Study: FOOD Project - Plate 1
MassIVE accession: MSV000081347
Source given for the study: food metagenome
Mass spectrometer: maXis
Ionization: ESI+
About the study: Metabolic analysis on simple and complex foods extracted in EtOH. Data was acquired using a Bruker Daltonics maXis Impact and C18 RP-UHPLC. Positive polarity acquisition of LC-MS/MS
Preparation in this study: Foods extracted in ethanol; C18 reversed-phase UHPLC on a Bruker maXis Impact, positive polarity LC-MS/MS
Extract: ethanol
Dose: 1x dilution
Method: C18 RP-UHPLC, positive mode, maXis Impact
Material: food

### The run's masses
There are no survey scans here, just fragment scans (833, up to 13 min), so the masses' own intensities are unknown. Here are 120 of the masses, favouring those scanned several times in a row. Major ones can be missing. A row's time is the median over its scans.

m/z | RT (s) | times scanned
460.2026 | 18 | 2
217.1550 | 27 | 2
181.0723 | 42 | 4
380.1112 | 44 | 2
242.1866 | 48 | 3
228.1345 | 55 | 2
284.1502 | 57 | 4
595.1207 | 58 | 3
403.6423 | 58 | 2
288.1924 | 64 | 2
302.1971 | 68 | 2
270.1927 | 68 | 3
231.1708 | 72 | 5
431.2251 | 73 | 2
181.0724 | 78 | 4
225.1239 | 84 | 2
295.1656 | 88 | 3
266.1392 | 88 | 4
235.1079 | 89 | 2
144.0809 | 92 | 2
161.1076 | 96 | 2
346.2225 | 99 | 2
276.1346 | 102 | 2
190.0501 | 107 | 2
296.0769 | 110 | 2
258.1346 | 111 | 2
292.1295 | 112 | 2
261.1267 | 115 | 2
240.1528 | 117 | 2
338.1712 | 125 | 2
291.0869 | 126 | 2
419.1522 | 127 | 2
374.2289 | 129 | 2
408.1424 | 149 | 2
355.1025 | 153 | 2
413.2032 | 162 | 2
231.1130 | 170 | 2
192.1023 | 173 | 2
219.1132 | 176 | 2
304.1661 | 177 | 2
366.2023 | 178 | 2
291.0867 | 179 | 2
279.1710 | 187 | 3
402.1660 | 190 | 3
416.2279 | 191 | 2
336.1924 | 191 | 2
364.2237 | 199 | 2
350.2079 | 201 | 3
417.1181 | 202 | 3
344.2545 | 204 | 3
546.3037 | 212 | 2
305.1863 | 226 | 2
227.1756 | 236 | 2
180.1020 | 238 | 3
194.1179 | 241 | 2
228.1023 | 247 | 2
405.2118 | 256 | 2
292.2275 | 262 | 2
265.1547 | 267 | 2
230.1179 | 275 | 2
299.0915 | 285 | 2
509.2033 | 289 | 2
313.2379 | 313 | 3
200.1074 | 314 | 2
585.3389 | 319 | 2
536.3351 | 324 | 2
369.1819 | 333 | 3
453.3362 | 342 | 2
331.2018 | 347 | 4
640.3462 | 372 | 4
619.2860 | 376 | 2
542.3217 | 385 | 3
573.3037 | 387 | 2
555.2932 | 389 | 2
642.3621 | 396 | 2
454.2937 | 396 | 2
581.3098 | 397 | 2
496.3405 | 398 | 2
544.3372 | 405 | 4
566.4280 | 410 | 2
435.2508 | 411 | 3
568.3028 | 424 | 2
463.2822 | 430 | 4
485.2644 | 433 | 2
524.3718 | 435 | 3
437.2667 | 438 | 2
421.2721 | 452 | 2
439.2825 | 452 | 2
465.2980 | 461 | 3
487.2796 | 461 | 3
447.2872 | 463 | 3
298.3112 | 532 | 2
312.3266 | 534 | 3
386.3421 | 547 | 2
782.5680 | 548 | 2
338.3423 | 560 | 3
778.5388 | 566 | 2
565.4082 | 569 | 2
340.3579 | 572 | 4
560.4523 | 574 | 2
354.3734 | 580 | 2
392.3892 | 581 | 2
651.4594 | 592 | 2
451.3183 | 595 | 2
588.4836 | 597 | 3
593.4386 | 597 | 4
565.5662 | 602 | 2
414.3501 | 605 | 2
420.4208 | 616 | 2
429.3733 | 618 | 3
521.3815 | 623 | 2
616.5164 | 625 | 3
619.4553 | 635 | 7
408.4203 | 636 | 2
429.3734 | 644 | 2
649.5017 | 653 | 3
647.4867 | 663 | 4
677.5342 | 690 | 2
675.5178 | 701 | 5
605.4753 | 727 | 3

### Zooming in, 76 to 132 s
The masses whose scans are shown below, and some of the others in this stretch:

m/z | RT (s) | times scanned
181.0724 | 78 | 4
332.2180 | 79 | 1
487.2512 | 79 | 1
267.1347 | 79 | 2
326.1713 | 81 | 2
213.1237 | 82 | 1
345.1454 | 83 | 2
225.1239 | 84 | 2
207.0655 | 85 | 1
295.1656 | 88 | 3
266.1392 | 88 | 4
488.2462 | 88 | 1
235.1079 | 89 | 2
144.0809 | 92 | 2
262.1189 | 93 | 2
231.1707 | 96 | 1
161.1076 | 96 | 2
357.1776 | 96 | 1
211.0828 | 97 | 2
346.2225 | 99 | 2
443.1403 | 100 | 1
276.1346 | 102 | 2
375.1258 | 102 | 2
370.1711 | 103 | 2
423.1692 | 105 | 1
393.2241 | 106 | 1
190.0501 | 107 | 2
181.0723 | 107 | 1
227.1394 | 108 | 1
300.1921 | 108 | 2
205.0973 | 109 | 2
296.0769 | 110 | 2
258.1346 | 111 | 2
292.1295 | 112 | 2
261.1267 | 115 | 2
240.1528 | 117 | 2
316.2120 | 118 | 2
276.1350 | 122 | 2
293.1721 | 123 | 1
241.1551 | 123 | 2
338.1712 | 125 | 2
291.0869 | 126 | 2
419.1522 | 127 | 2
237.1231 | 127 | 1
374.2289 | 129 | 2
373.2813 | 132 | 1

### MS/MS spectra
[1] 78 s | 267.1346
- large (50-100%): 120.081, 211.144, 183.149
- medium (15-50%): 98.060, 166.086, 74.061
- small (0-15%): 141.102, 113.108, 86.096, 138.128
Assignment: C13H19N2O4+; most likely C13H18N2O4 as [M+H]+. No structure assigned. Likely class: Carboxylic acids and derivatives.
Possible structures for C13H18N2O4 [M+H]+ (probability): H-Thr-Phe-OH, CC(O)C(N)C(=O)NC(Cc1ccccc1)C(=O)O (0.21); not listed (0.79)
Annotated peaks: 86.096 C5H12N+ loss of C8H7NO4; 98.060 C5H8NO+ loss of C8H11NO3; 113.108 C6H13N2+ loss of C7H6O4; 120.081 C8H10N+ loss of C5H9NO4; 138.128 C9H16N+ loss of C4H3NO4; 141.102 C7H13N2O+ loss of C6H6O3; 166.086 C9H12NO2+ loss of C4H7NO2; 183.149 C10H19N2O+ loss of C3O3; 211.144 C11H19N2O2+ loss of C2O2

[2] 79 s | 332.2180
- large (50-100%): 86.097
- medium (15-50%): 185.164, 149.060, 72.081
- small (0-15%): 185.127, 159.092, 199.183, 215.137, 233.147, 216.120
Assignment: C15H30N3O5+; most likely C15H29N3O5 as [M+H]+. No structure assigned.
Possible structures for C15H29N3O5 [M+H]+ (probability): Leu-Val-Thr, CC(C)CC(N)C(=O)NC(C(=O)NC(C(=O)O)C(C)O)C(C)C (0.16); Leu-Ile-Ser, CCC(C)C(NC(=O)C(N)CC(C)C)C(=O)NC(CO)C(=O)O (0.06); Leu-Leu-Ser, CC(C)CC(N)C(=O)NC(CC(C)C)C(=O)NC(CO)C(=O)O (0.04); Val-Ile-Thr, CCC(C)C(NC(=O)C(N)C(C)C)C(=O)NC(C(=O)O)C(C)O (0.04); not listed (0.70)
Annotated peaks: 72.081 C4H10N+; 86.097 C5H12N+; 149.060 C9H9O2+; 159.092 C10H11N2+; 185.164 C10H21N2O+ loss of C5H9NO4

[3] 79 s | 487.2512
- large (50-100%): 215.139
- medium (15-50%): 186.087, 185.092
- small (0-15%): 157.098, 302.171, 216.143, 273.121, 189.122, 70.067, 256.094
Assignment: C20H35N6O8+; most likely C20H34N6O8 as [M+H]+. No structure assigned.
Possible structures for C20H34N6O8 [M+H]+ (probability): CC(N)C(=O)NC(CC(N)=O)C(=O)NC(CO)C(=O)N1CCCC1C(=O)NC(C(=O)O)C(C)C (in silico) (0.13); CC(C)C(NC(=O)C1CCCN1C(=O)C(CO)NC(=O)C(CCC(N)=O)NC(=O)CN)C(=O)O (in silico) (0.08); not listed (0.79)
Annotated peaks: 157.098 C7H13N2O2+; 185.092 C8H13N2O3+; 186.087 C7H12N3O3+; 215.139 C10H19N2O3+; 256.094 C10H14N3O5+; 273.121 C12H19NO6+•; 302.171 C13H24N3O5+ loss of C7H11N3O3

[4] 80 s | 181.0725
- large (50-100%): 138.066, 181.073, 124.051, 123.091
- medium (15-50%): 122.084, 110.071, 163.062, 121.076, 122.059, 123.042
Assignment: C7H9N4O2+; most likely C7H8N4O2 as [M+H]+. No structure assigned.
Possible structures for C7H8N4O2 [M+H]+ (probability): Theobromine, Cn1cnc2c1c(=O)[nH]c(=O)n2C (0.11); 1,7-dimethyl-9H-purine-6,8-dione, Cn1cnc2[nH]c(=O)n(C)c2c1=O (0.04); 3,7-dimethyl-9H-purine-6,8-dione, Cn1cnc(=O)c2c1[nH]c(=O)n2C (0.04); not listed (0.81)
Annotated peaks: 110.071 C5H8N3+ loss of C2HNO2; 122.059 C5H6N4+•; 123.042 C5H5N3O+•; 124.051 C5H6N3O+ loss of C2H3NO; 138.066 C6H8N3O+ loss of HNCO; 163.062 C7H7N4O+ loss of H2O; 181.073 C7H9N4O2+ precursor

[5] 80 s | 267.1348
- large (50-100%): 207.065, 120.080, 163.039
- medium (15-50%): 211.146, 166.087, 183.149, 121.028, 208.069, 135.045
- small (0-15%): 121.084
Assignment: [M+H]+ of C13H18N2O4; a weak lead is H-Thr-Phe-OH, CC(O)C(N)C(=O)NC(Cc1ccccc1)C(=O)O or something close to it. Likely class: Carboxylic acids and derivatives.
Annotated peaks: 120.080 C8H10N+ loss of C5H9NO4; 121.028 C7H5O2+ loss of C6H14N2O2; 135.045 C8H7O2+ loss of C5H12N2O2; 163.039 C9H7O3+ loss of C4H12N2O; 166.087 C9H12NO2+ loss of C4H7NO2; 183.149 C10H19N2O+ loss of C3O3; 207.065 C11H11O4+ loss of C2H8N2

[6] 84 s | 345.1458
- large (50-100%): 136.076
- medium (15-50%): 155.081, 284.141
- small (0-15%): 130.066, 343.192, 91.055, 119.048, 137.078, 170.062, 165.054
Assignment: [M+H]+ of C18H20N2O5; a weak lead is Tyr-Tyr, NC(Cc1ccc(O)cc1)C(=O)NC(Cc1ccc(O)cc1)C(=O)O or something close to it. Likely class: Carboxylic acids and derivatives.
Annotated peaks: 91.055 C7H7+; 119.048 C8H7O+; 130.066 C9H8N+; 136.076 C8H10NO+; 155.081 C7H11N2O2+ loss of C11H10O3; 165.054 C9H9O3+ loss of C9H12N2O2

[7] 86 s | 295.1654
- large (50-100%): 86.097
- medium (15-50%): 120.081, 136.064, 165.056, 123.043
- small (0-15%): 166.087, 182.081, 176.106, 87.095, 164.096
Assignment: [M+H]+ of C15H22N2O4; a weak lead is H-Leu-Tyr-OH, CC(C)CC(N)C(=O)NC(Cc1ccc(O)cc1)C(=O)O or something close to it. Likely class: Carboxylic acids and derivatives. A better scan would help confirm this.
Annotated peaks: 86.097 C5H12N+; 120.081 C8H10N+ loss of C7H13NO4; 136.064 C7H8N2O+•; 165.056 C9H9O3+ loss of C6H14N2O; 166.087 C9H12NO2+ loss of C6H11NO2; 182.081 C9H12NO3+ loss of C6H11NO

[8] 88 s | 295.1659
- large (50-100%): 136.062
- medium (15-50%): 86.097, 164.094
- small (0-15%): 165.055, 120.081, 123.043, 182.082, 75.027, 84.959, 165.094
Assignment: Composition C15H23N2O4+; not identified further. A better scan would help confirm this.

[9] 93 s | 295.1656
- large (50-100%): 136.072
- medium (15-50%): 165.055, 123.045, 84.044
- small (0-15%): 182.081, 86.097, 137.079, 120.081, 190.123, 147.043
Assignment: C15H23N2O4+; most likely C15H22N2O4 as [M+H]+. No structure assigned. Likely class: Carboxylic acids and derivatives.
Annotated peaks: 84.044 C4H6NO+; 86.097 C5H12N+; 120.081 C8H10N+ loss of C7H13NO4; 123.045 C7H7O2+ loss of C8H16N2O2; 147.043 C9H7O2+ loss of C6H16N2O2; 165.055 C9H9O3+ loss of C6H14N2O; 182.081 C9H12NO3+ loss of C6H11NO; 190.123 C12H16NO+ loss of C3H7NO3

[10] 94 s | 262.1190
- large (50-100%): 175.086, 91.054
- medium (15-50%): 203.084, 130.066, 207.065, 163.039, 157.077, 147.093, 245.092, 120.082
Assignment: C13H16N3O3+; most likely C13H15N3O3 as [M+H]+. No structure assigned.
Possible structures for C13H15N3O3 [M+H]+ (probability): 2-[(2S,5S)-5-benzyl-3,6-dioxopiperazin-2-yl]acetamide, NC(=O)CC1NC(=O)C(Cc2ccccc2)NC1=O (in silico) (0.21); not listed (0.79)
Annotated peaks: 91.054 C7H7+ loss of C6H9N3O3; 130.066 C9H8N+ loss of C4H8N2O3; 147.093 C9H11N2+ loss of C4H5NO3; 157.077 C10H9N2+ loss of C3H7NO3; 163.039 C9H7O3+ loss of C4H9N3; 175.086 C10H11N2O+ loss of C3H5NO2; 207.065 C9H9N3O3+•; 245.092 C13H13N2O3+ loss of NH3

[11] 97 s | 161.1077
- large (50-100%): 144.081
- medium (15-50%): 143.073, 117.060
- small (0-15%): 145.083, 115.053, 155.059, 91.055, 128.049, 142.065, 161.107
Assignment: [M+H]+ of C10H12N2; best candidate, uncertain: Tryptamine, NCCc1c[nH]c2ccccc12. Likely class: Indoles and derivatives.
Possible structures for C10H12N2 [M+H]+ (probability): Tryptamine, NCCc1c[nH]c2ccccc12 (0.61); not listed (0.39)
Annotated peaks: 91.055 C7H7+ loss of C3H6N2; 143.073 C10H9N+•; 144.081 C10H10N+ loss of NH3; 161.107 C10H13N2+ precursor

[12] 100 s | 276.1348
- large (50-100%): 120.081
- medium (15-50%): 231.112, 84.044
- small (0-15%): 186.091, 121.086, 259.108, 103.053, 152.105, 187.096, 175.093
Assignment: [M+H]+ of C14H17N3O3; a weak lead is Cyclo(S-Phe-S-Gln), NC(=O)CCC1NC(=O)C(Cc2ccccc2)NC1=O or something close to it. Likely class: Carboxylic acids and derivatives.
Annotated peaks: 84.044 C4H6NO+ loss of C10H12N2O2; 120.081 C8H10N+ loss of C6H8N2O3; 186.091 C12H12NO+ loss of C2H6N2O2; 231.112 C13H15N2O2+ loss of CH3NO

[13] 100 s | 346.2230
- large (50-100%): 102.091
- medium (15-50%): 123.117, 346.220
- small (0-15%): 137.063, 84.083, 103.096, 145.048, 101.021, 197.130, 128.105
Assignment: Best ion formula, uncertain: C17H32NO6+. The call may need more than this one scan.
Possible structures for C17H31NO6 [M+H]+ (probability): CC1(C)CC(O)CC(C)(C)N1CCOC(=O)CCC(=O)OCCO (in silico) (0.12); COC(=O)CC(OCCN1C(C)(C)CC(O)CC1(C)C)C(=O)OC (0.04); not listed (0.84)
Annotated peaks: 102.091 C5H12NO+; 123.117 C9H15+; 346.220 C17H32NO6+ precursor

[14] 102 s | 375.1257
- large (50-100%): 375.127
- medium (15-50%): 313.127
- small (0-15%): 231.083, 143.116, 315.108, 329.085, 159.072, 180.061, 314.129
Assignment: C14H24NaO10+; most likely C14H24O10 as [M+Na]+. No structure assigned.
Possible structures for C14H24O10 [M+Na]+ (probability): CCOC1OC(COC(=O)CC(C)(O)CC(=O)O)C(O)C(O)C1O (0.46); CCOC1OC(CO)C(OC(=O)CC(C)(O)CC(=O)O)C(O)C1O (0.11); not listed (0.43)
Annotated peaks: 313.127 C13H22NaO7+ loss of CH2O3; 315.108 C14H19O8+; 329.085 C12H18NaO9+ loss of C2H6O; 375.127 C14H24NaO10+ precursor

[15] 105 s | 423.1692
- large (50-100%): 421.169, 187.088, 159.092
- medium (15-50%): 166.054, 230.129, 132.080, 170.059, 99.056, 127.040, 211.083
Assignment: C19H27N4O5S+; most likely C19H26N4O5S as [M+H]+. No structure assigned.
Possible structures for C19H26N4O5S [M+H]+ (probability): CC(N)C(=O)NC(Cc1c[nH]c2ccccc12)C(=O)NC(CCS(C)=O)C(=O)O (in silico) (0.22); not listed (0.78)
Annotated peaks: 99.056 C4H7N2O+; 132.080 C9H10N+; 159.092 C10H11N2+; 166.054 C5H12NO3S+; 187.088 C11H11N2O+; 211.083 C8H11N4O3+; 230.129 C13H16N3O+ loss of C6H11NO4S

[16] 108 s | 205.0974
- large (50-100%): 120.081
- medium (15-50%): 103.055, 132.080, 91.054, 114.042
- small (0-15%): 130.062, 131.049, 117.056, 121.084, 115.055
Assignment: [M+H]+ of C11H12N2O2; a weak lead is O=C1CNC(=O)C(Cc2ccccc2)N1 or something close to it. Likely class: Carboxylic acids and derivatives.
Annotated peaks: 91.054 C7H7+ loss of C4H6N2O2; 103.055 C8H7+ loss of C3H6N2O2; 115.055 C9H7+ loss of C2H6N2O2; 120.081 C8H10N+ loss of C3H3NO2; 131.049 C9H7O+ loss of C2H6N2O; 132.080 C9H10N+ loss of C2H3NO2

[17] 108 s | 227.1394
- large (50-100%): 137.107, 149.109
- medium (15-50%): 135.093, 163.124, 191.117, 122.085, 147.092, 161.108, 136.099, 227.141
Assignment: C11H19N2O3+; most likely C11H18N2O3 as [M+H]+. No structure assigned.
Annotated peaks: 122.085 C7H10N2+•; 135.093 C8H11N2+ loss of C3H8O3; 136.099 C8H12N2+•; 137.107 C8H13N2+ loss of C3H6O3; 147.092 C9H11N2+; 161.108 C10H13N2+; 163.124 C10H15N2+ loss of CH2O2 + H2O; 191.117 C11H15N2O+ loss of 2 H2O; 227.141 C11H19N2O3+ precursor

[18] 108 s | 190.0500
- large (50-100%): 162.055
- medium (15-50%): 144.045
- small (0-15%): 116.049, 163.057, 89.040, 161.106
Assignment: Likely Kynurenic acid, O=C(O)c1cc(=O)c2ccccc2[nH]1 (C10H7NO3, [M+H]+). Likely class: Quinolines and derivatives.
Possible structures for C10H7NO3 [M+H]+ (probability): Kynurenic acid, O=C(O)c1cc(=O)c2ccccc2[nH]1 (0.80); 8-hydroxy-2-quinolinecarboxylic acid, O=C(O)c1ccc2cccc(O)c2n1 (0.05); not listed (0.15)
Annotated peaks: 116.049 C8H6N+ loss of C2H2O3; 144.045 C9H6NO+ loss of CH2O2; 162.055 C9H8NO2+ loss of CO

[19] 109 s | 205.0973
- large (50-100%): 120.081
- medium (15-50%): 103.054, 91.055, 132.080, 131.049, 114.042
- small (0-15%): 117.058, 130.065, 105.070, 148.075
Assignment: [M+H]+ of C11H12N2O2; a weak lead is O=C1CNC(=O)C(Cc2ccccc2)N1 or something close to it. Likely class: Carboxylic acids and derivatives.
Annotated peaks: 91.055 C7H7+ loss of C4H6N2O2; 103.054 C8H7+ loss of C3H6N2O2; 105.070 C8H9+ loss of C3H4N2O2; 117.058 C8H7N+•; 120.081 C8H10N+ loss of C3H3NO2; 130.065 C9H8N+ loss of C2H5NO2; 131.049 C9H7O+ loss of C2H6N2O; 148.075 C9H10NO+ loss of C2H3NO

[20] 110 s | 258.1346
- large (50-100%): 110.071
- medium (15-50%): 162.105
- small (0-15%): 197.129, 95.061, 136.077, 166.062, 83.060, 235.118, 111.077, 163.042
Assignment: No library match. No formula scored well. By mass alone: 110.071 C5H8N3+, 95.061 C5H7N2+.

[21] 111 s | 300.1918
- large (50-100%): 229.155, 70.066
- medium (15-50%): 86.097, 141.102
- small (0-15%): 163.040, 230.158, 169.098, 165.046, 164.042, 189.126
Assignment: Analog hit: diprotin A | CCC(C)C(N)C(=O)N1CCCC1C(=O)NC(C(=O)O)C(C)CC | [M+H]+ | delta -42.0470 | -C3H6. So [M+H]+ of C14H25N3O4. The link is tentative.
Annotated peaks: 70.066 C4H8N+; 86.097 C5H12N+; 141.102 C7H13N2O+ loss of C7H13NO3; 169.098 C8H13N2O2+ loss of C6H13NO2; 229.155 C11H21N2O3+ loss of C3H5NO

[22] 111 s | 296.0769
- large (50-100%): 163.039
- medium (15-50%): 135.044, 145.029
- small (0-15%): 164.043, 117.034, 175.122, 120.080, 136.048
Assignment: Composition C13H14NO7+; not identified further. Likely class: Carboxylic acids and derivatives.
Annotated peaks: 117.034 C8H5O+ loss of C5H9NO6; 135.044 C8H7O2+ loss of C5H7NO5; 145.029 C9H5O2+ loss of C4H9NO5; 163.039 C9H7O3+ loss of C4H7NO4

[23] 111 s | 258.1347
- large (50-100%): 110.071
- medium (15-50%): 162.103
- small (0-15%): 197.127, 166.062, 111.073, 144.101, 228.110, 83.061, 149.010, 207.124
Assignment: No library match. Ranked ion formulas (unconfirmed): C13H16N5O+ 0.16. By mass alone: 162.103 C9H12N3+, 110.071 C5H8N3+.

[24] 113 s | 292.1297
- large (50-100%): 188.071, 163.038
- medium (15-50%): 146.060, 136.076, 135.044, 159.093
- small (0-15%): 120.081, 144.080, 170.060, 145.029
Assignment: C14H18N3O4+; most likely C14H17N3O4 as [M+H]+. No structure assigned.
Possible structures for C14H17N3O4 [M+H]+ (probability): NC(CO)C(=O)NC(Cc1c[nH]c2ccccc12)C(=O)O (0.18); not listed (0.82)
Annotated peaks: 120.081 C8H10N+ loss of C6H8N2O4; 135.044 C8H7O2+ loss of C6H11N3O2; 136.076 C8H10NO+ loss of C6H8N2O3; 144.080 C10H10N+ loss of C4H8N2O4; 145.029 C9H5O2+ loss of C5H13N3O2; 146.060 C9H8NO+ loss of C5H10N2O3; 163.038 C9H7O3+ loss of C5H11N3O; 170.060 C11H8NO+ loss of C3H10N2O3; 188.071 C11H10NO2+ loss of C3H8N2O2

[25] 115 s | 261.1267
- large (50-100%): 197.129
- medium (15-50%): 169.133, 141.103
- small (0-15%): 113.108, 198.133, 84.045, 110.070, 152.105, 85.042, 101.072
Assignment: C11H21N2O3S+; most likely C11H20N2O3S as [M+H]+. No structure assigned.
Annotated peaks: 84.045 C4H6NO+ loss of C7H15NO2S; 101.072 C4H9N2O+ loss of C7H12O2S; 113.108 C6H13N2+ loss of C5H8O3S; 141.103 C7H13N2O+ loss of C4H8O2S; 169.133 C9H17N2O+ loss of C2H4O2S; 197.129 C10H17N2O2+ loss of CH4OS

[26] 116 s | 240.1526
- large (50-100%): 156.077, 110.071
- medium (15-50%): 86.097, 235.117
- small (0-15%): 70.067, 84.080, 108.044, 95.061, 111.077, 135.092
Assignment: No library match. No formula scored well. By mass alone: 135.092 C8H11N2+, 110.071 C5H8N3+, 95.061 C5H7N2+.

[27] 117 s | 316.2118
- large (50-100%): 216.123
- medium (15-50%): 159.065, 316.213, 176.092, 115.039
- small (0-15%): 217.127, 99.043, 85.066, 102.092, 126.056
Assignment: [M+H]+ of C16H29NO5; best candidate, uncertain: COC(=O)CCC(=O)OCCN1C(C)(C)CC(O)CC1(C)C.
Possible structures for C16H29NO5 [M+H]+ (probability): COC(=O)CCC(=O)OCCN1C(C)(C)CC(O)CC1(C)C (0.64); C=C(CC(=O)OC)OOCCN1C(C)(C)CC(O)CC1(C)C (0.06); COC(=O)CCC(=O)OCCN1C(C)(C)CCC(O)C1(C)C (0.03); not listed (0.27)
Annotated peaks: 102.092 C5H12NO+; 115.039 C5H7O3+; 126.056 C6H8NO2+ loss of C10H22O3; 159.065 C7H11O4+ loss of C9H19NO; 176.092 C7H14NO4+ loss of C9H16O; 216.123 C10H18NO4+ loss of C6H12O; 316.213 C16H30NO5+ precursor

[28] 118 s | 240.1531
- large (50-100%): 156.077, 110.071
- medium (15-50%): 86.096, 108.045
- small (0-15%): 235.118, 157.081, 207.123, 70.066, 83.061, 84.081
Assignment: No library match. No formula scored well. By mass alone: 110.071 C5H8N3+, 84.081 C5H10N+, 70.066 C4H8N+.

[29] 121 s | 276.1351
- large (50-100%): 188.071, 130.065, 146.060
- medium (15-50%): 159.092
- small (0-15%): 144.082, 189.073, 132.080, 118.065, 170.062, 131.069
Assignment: Likely Alanyl-tryptophan, CC(N)C(=O)NC(Cc1c[nH]c2ccccc12)C(=O)O or a close isomer (C14H17N3O3, [M+H]+). Likely class: Carboxylic acids and derivatives.
Annotated peaks: 118.065 C8H8N+ loss of C6H10N2O3; 130.065 C9H8N+ loss of C5H10N2O3; 132.080 C9H10N+ loss of C5H8N2O3; 144.082 C10H10N+ loss of C4H8N2O3; 146.060 C9H8NO+ loss of C5H10N2O2; 159.092 C10H11N2+ loss of C4H7NO3; 188.071 C11H10NO2+ loss of C3H8N2O

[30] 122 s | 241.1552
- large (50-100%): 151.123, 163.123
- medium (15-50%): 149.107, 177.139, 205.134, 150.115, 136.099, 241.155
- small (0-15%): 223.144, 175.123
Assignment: C12H21N2O3+; most likely C12H20N2O3 as [M+H]+. No structure assigned.
Annotated peaks: 136.099 C8H12N2+•; 149.107 C9H13N2+ loss of C3H8O3; 150.115 C9H14N2+•; 151.123 C9H15N2+ loss of C3H6O3; 163.123 C10H15N2+ loss of C2H6O3; 175.123 C11H15N2+; 177.139 C11H17N2+ loss of CH2O2 + H2O; 205.134 C12H17N2O+ loss of 2 H2O; 223.144 C12H19N2O2+ loss of H2O; 241.155 C12H21N2O3+ precursor

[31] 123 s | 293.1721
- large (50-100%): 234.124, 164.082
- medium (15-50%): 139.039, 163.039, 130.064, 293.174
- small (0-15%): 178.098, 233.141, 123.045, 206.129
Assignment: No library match. No formula scored well.

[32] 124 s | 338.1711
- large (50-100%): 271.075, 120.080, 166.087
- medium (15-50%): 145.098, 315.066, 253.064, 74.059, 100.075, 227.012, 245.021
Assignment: C16H24N3O5+; most likely C16H23N3O5 as [M+H]+. No structure assigned.

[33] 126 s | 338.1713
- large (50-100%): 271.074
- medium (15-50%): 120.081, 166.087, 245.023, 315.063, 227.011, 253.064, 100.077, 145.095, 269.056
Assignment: C16H24N3O5+; most likely C16H23N3O5 as [M+H]+. No structure assigned. Much of the strong signal is not assigned to this ion.

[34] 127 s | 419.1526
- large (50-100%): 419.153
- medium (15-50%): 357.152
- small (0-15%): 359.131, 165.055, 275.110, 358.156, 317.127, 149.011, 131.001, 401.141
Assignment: C16H28NaO11+; most likely C16H28O11 as [M+Na]+. No structure assigned.
Possible structures for C16H28O11 [M+Na]+ (probability): CC(O)C(C)OC1OC(COC(=O)CC(C)(O)CC(=O)O)C(O)C(O)C1O (in silico) (0.10); not listed (0.90)
Annotated peaks: 165.055 C9H9O3+; 275.110 C10H20NaO7+ loss of C6H8O4; 357.152 C15H26NaO8+ loss of CH2O3; 359.131 C14H24NaO9+ loss of C2H4O2; 419.153 C16H28NaO11+ precursor

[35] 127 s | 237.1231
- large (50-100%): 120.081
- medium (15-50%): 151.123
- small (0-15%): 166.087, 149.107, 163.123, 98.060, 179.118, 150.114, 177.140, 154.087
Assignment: C12H17N2O3+; most likely C12H16N2O3 as [M+H]+. No structure assigned. Likely class: Carboxylic acids and derivatives.
Possible structures for C12H16N2O3 [M+H]+ (probability): 2-(ethylcarbamoylamino)-3-phenylpropanoic acid, CCNC(=O)NC(Cc1ccccc1)C(=O)O (0.14); Ala-phe, CC(N)C(=O)NC(Cc1ccccc1)C(=O)O (0.11); beta-Ala-Phe, NCCC(=O)NC(Cc1ccccc1)C(=O)O (0.05); not listed (0.70)
Annotated peaks: 98.060 C5H8NO+ loss of C7H9NO2; 120.081 C8H10N+ loss of C4H7NO3; 149.107 C9H13N2+ loss of C3H4O3; 151.123 C9H15N2+ loss of C3H2O3; 154.087 C8H12NO2+ loss of C4H5NO; 163.123 C10H15N2+ loss of C2H2O3; 166.087 C9H12NO2+ loss of C3H5NO; 179.118 C10H15N2O+ loss of C2H2O2

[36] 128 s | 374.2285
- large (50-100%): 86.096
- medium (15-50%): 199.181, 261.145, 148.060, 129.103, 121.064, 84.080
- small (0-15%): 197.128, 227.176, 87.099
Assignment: [M+H]+ of C17H31N3O6; a weak lead is Ile-Ile-Glu, CCC(C)C(N)C(=O)NC(C(=O)NC(CCC(=O)O)C(=O)O)C(C)CC or something close to it.
Possible structures for C17H31N3O6 [M+H]+ (probability): Ile-Ile-Glu, CCC(C)C(N)C(=O)NC(C(=O)NC(CCC(=O)O)C(=O)O)C(C)CC (0.16); Leu-Leu-Glu, CC(C)CC(N)C(=O)NC(CC(C)C)C(=O)NC(CCC(=O)O)C(=O)O (0.10); Ile-Leu-Glu, CCC(C)C(N)C(=O)NC(CC(C)C)C(=O)NC(CCC(=O)O)C(=O)O (0.07); Leu-Ile-Glu, CCC(C)C(NC(=O)C(N)CC(C)C)C(=O)NC(CCC(=O)O)C(=O)O (0.05); not listed (0.62)
Annotated peaks: 84.080 C5H10N+; 86.096 C5H12N+; 121.064 C8H9O+; 129.103 C6H13N2O+; 148.060 C5H10NO4+; 197.128 C10H17N2O2+ loss of C7H15NO4; 199.181 C11H23N2O+ loss of C6H9NO5; 227.176 C12H23N2O2+ loss of C5H9NO4; 261.145 C11H21N2O5+ loss of C6H11NO

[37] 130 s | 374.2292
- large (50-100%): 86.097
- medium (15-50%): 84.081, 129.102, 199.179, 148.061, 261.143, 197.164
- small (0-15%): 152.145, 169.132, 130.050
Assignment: [M+H]+ of C17H31N3O6; a weak lead is Ile-Ile-Glu, CCC(C)C(N)C(=O)NC(C(=O)NC(CCC(=O)O)C(=O)O)C(C)CC or something close to it.
Possible structures for C17H31N3O6 [M+H]+ (probability): Ile-Ile-Glu, CCC(C)C(N)C(=O)NC(C(=O)NC(CCC(=O)O)C(=O)O)C(C)CC (0.16); Leu-Leu-Glu, CC(C)CC(N)C(=O)NC(CC(C)C)C(=O)NC(CCC(=O)O)C(=O)O (0.10); Ile-Leu-Glu, CCC(C)C(N)C(=O)NC(CC(C)C)C(=O)NC(CCC(=O)O)C(=O)O (0.07); Leu-Ile-Glu, CCC(C)C(NC(=O)C(N)CC(C)C)C(=O)NC(CCC(=O)O)C(=O)O (0.05); not listed (0.62)
Annotated peaks: 84.081 C5H10N+; 86.097 C5H12N+; 129.102 C6H13N2O+; 130.050 C5H8NO3+; 148.061 C5H10NO4+

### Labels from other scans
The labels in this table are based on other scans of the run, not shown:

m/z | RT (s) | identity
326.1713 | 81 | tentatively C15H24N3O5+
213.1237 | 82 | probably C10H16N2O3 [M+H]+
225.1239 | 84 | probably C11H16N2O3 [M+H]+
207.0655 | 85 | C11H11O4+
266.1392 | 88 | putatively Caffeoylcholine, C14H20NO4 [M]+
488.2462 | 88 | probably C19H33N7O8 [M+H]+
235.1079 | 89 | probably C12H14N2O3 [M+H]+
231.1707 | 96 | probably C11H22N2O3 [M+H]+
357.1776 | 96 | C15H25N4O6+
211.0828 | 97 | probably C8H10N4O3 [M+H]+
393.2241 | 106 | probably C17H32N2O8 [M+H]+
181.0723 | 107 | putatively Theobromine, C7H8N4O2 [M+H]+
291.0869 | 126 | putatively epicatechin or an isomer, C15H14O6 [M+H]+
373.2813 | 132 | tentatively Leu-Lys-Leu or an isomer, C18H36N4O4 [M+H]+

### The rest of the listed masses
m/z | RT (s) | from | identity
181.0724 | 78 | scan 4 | probably C7H8N4O2 [M+H]+
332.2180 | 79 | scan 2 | probably C15H29N3O5 [M+H]+
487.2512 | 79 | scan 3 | probably C20H34N6O8 [M+H]+
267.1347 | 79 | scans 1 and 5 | tentatively H-Thr-Phe-OH or an isomer, C13H18N2O4 [M+H]+
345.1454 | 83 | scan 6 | tentatively Tyr-Tyr or an isomer, C18H20N2O5 [M+H]+
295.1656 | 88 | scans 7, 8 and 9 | tentatively H-Leu-Tyr-OH or an isomer, C15H22N2O4 [M+H]+
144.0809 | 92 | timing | probably [M+H-NH3]+ of the molecule that gives 161.1076 (tentatively Tryptamine)
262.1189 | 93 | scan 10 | probably C13H15N3O3 [M+H]+
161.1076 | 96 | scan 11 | tentatively Tryptamine, C10H12N2 [M+H]+
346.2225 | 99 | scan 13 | tentatively C17H32NO6+
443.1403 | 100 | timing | probably [2M+Na]+ of the molecule that gives 211.0828 (C8H10N4O3)
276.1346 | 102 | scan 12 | tentatively Cyclo(S-Phe-S-Gln) or an isomer, C14H17N3O3 [M+H]+
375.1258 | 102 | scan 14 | probably C14H24O10 [M+Na]+
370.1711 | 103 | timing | probably [M+NH4]+ of the molecule that gives 375.1258 (C14H24O10)
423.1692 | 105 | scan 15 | probably C19H26N4O5S [M+H]+
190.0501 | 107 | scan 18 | likely Kynurenic acid, C10H7NO3 [M+H]+
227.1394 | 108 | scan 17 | probably C11H18N2O3 [M+H]+
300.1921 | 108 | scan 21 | probably C14H25N3O4 [M+H]+
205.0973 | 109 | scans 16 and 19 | tentatively O=C1CNC(=O)C(Cc2ccccc2)N1 or an isomer, C11H12N2O2 [M+H]+
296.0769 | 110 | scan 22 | C13H14NO7+
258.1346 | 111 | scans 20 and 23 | unassigned
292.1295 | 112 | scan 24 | probably C14H17N3O4 [M+H]+
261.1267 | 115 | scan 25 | probably C11H20N2O3S [M+H]+
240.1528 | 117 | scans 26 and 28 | unassigned
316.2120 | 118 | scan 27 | tentatively COC(=O)CCC(=O)OCCN1C(C)(C)CC(O)CC1(C)C, C16H29NO5 [M+H]+, usually a lab contaminant
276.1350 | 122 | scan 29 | likely Alanyl-tryptophan or an isomer, C14H17N3O3 [M+H]+
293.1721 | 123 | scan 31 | unassigned
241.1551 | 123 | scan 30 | probably C12H20N2O3 [M+H]+
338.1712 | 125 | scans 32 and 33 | probably C16H23N3O5 [M+H]+
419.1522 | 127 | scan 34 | probably C16H28O11 [M+Na]+
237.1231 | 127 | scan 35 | probably C12H16N2O3 [M+H]+
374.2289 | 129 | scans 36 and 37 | tentatively Ile-Ile-Glu or an isomer, C17H31N3O6 [M+H]+

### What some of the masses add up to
- At 96 s, 2 masses probably come from one molecule, tentatively Tryptamine (C10H12N2): 161.1076 [M+H]+ and 144.0809 [M+H-NH3]+.
- At 97 s, 2 masses probably come from one molecule, C8H10N4O3: 211.0828 [M+H]+ and 443.1403 [2M+Na]+.
- At 102 s, 2 masses probably come from one molecule, C14H24O10: 375.1258 [M+Na]+ and 370.1711 [M+NH4]+.